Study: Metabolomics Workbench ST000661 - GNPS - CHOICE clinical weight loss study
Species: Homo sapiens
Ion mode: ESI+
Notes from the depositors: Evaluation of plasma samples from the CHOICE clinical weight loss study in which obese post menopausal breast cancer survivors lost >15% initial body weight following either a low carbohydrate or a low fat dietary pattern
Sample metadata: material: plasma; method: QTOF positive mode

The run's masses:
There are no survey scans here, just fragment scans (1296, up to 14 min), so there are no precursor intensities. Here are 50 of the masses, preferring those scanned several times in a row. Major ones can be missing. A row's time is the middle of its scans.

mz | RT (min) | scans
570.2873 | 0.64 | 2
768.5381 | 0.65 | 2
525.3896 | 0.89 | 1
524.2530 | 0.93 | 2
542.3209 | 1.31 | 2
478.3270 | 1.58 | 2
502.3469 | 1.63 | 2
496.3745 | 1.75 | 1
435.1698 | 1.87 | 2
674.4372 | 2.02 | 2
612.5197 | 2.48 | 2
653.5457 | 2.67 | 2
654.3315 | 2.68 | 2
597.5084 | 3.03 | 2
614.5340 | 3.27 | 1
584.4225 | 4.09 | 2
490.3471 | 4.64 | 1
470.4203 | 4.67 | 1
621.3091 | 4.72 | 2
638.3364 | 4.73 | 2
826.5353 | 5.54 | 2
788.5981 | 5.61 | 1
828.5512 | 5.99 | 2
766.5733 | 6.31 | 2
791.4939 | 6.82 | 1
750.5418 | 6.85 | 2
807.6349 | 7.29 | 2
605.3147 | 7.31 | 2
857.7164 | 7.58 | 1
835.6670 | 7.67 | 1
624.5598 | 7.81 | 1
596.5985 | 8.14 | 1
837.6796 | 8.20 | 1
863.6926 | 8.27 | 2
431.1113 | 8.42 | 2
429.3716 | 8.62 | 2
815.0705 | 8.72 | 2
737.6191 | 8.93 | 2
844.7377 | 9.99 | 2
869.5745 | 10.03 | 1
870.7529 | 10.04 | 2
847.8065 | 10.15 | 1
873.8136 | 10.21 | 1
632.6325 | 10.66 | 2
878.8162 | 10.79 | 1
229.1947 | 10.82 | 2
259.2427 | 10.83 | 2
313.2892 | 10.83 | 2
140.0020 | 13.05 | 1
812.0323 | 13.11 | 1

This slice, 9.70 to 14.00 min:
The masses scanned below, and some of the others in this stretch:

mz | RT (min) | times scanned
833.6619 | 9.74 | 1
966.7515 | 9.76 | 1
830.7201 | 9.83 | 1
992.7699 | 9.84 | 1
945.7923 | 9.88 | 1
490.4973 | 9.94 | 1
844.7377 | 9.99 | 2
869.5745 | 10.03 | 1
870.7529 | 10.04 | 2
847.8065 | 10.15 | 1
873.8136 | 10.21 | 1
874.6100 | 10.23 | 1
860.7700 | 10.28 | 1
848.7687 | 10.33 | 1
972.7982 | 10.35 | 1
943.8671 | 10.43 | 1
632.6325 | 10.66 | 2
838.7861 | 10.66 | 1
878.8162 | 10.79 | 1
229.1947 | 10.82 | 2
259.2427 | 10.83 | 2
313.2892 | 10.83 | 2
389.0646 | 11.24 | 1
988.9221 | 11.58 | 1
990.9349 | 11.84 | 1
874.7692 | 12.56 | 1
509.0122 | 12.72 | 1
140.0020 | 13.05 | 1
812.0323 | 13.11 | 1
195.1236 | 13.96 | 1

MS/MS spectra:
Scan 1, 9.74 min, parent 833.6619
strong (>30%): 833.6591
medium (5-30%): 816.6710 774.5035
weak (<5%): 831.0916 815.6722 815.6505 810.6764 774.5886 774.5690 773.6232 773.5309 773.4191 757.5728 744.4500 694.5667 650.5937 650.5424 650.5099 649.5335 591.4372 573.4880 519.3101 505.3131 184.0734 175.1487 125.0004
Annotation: Precursor loses H2O to 815.6505, C3H9N to 774.5886.

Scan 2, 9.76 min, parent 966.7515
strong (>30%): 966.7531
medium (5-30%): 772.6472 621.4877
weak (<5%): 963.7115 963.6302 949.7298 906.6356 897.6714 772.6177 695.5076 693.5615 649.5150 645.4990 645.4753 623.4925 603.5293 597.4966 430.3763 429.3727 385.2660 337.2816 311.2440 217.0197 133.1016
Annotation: The ion is C63H100NO6+. Estimated probability 0.91. Likely class: Glycerolipids.
Peak formulas, by exact mass: 429.3727 C29H49O2+; 621.4877 C41H65O4+; 693.5615 C49H73O2+; 772.6472 C48H86NO6+ (loss of C15H14); 949.7298 C63H97O6+ (loss of NH3); 966.7531 C63H100NO6+ precursor

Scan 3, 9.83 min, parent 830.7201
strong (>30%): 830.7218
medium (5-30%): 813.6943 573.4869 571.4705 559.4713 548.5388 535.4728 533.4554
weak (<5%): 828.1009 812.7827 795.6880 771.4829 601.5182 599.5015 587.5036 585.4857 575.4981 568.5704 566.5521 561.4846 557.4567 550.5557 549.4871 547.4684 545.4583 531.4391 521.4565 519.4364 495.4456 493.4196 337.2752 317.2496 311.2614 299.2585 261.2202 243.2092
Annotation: The ion is C52H96NO6+. Estimated probability 0.99. Likely class: Glycerolipids.
Peak formulas, by exact mass: 261.2202 C18H29O+; 521.4565 C33H61O4+; 531.4391 C34H59O4+; 533.4554 C34H61O4+; 535.4728 C34H63O4+; 545.4583 C35H61O4+; 548.5388 C36H70NO2+; 549.4871 C35H65O4+; 550.5557 C36H72NO2+; 557.4567 C36H61O4+; 559.4713 C36H63O4+; 566.5521 C36H72NO3+; 571.4705 C37H63O4+; 573.4869 C37H65O4+; 585.4857 C38H65O4+; 587.5036 C38H67O4+; 599.5015 C39H67O4+; 601.5182 C39H69O4+; 795.6880 C52H91O5+ (loss of H2O + NH3); 813.6943 C52H93O6+ (loss of NH3); 830.7218 C52H96NO6+ precursor

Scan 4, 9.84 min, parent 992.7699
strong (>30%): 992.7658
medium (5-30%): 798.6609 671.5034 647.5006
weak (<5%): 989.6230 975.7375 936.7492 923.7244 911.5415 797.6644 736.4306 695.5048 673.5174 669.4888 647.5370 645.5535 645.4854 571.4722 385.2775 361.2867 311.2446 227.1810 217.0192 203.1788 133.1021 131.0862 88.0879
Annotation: The ion is C65H102NO6+. Estimated probability 0.92. Likely class: Glycerolipids.
Peak formulas, by exact mass: 131.0862 C10H11+; 133.1021 C10H13+; 645.4854 C43H65O4+; 647.5006 C43H67O4+; 647.5370 C44H71O3+; 669.4888 C45H65O4+; 671.5034 C45H67O4+; 673.5174 C45H69O4+; 797.6644 C51H89O6+ (loss of C14H13N); 798.6609 C50H88NO6+ (loss of C15H14); 936.7492 C62H98NO5+ (loss of C3H4O); 992.7658 C65H102NO6+ precursor

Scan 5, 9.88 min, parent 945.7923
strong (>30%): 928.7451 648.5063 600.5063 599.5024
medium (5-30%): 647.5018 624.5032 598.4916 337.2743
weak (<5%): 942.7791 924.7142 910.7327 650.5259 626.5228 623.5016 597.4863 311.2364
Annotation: Ion formula probably C62H105O6+.

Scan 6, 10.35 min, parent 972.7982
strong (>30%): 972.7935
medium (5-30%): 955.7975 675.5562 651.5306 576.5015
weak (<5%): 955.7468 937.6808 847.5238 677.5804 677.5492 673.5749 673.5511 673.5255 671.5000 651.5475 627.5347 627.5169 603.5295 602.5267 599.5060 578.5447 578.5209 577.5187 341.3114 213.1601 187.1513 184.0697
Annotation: The ion is C61H107NNaO6+. This ion alone may not settle the call. Estimated probability 0.97.
Peak formulas, by exact mass: 576.5015 C36H66NO4+; 578.5447 C41H70O+•; 599.5060 C39H67O4+; 627.5169 C38H70NNaO4+•; 651.5306 C41H72NaO4+; 651.5475 C45H72NaO+; 671.5000 C43H68NaO4+; 673.5511 C44H74NaO3+; 955.7975 C61H106NNaO5+•; 972.7935 C61H107NNaO6+ precursor

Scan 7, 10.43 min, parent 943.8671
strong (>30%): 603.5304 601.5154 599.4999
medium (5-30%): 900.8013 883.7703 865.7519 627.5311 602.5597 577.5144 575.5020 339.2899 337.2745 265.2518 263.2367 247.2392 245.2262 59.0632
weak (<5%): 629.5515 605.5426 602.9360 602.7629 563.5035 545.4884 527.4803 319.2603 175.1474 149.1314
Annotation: Ion formula probably C61H115O6+.

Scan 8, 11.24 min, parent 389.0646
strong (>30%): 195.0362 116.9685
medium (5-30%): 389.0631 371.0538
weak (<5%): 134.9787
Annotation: Possibly a dimer of the ion at 195.0362. Precursor loses H2O to 371.0538.

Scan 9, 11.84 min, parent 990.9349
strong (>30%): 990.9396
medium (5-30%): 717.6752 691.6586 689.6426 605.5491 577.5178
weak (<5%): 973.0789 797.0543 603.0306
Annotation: Ion formula probably C63H124NO6+.
Peak formulas, by exact mass: 577.5178 C37H69O4+; 605.5491 C39H73O4+; 689.6426 C45H85O4+; 691.6586 C45H87O4+; 717.6752 C47H89O4+; 990.9396 C63H124NO6+ precursor

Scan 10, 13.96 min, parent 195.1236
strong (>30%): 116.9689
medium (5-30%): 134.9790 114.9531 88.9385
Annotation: Likely inorganic or metal-containing ion. Estimated probability 0.80.

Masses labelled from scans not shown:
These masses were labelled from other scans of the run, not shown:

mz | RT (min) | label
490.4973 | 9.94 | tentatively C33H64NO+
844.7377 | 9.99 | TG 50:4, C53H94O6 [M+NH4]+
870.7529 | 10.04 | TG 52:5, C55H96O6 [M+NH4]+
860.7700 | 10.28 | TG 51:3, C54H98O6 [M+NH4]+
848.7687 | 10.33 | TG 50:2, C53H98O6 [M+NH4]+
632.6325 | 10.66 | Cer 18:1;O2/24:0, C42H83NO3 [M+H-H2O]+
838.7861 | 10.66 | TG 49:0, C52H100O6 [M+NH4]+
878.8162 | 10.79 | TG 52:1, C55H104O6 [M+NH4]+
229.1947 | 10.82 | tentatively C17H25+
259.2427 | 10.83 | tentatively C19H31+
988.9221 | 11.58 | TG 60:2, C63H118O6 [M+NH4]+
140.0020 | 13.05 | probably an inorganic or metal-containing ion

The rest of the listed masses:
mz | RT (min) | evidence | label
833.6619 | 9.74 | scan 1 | not assigned
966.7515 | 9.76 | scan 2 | C63H100NO6+
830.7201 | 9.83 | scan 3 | C52H96NO6+
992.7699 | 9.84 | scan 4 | C65H102NO6+
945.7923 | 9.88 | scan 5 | tentatively C62H105O6+
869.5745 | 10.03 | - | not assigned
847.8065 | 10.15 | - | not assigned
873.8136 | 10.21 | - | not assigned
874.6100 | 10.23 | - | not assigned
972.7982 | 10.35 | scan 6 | probably C61H107NNaO6+
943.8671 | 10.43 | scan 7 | tentatively C61H115O6+
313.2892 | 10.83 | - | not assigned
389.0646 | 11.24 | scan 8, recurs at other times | not assigned (perhaps background, or a peak's tail)
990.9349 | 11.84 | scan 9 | tentatively C63H124NO6+
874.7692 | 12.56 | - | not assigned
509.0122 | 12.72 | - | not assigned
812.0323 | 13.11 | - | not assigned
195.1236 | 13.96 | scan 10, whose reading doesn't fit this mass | not assigned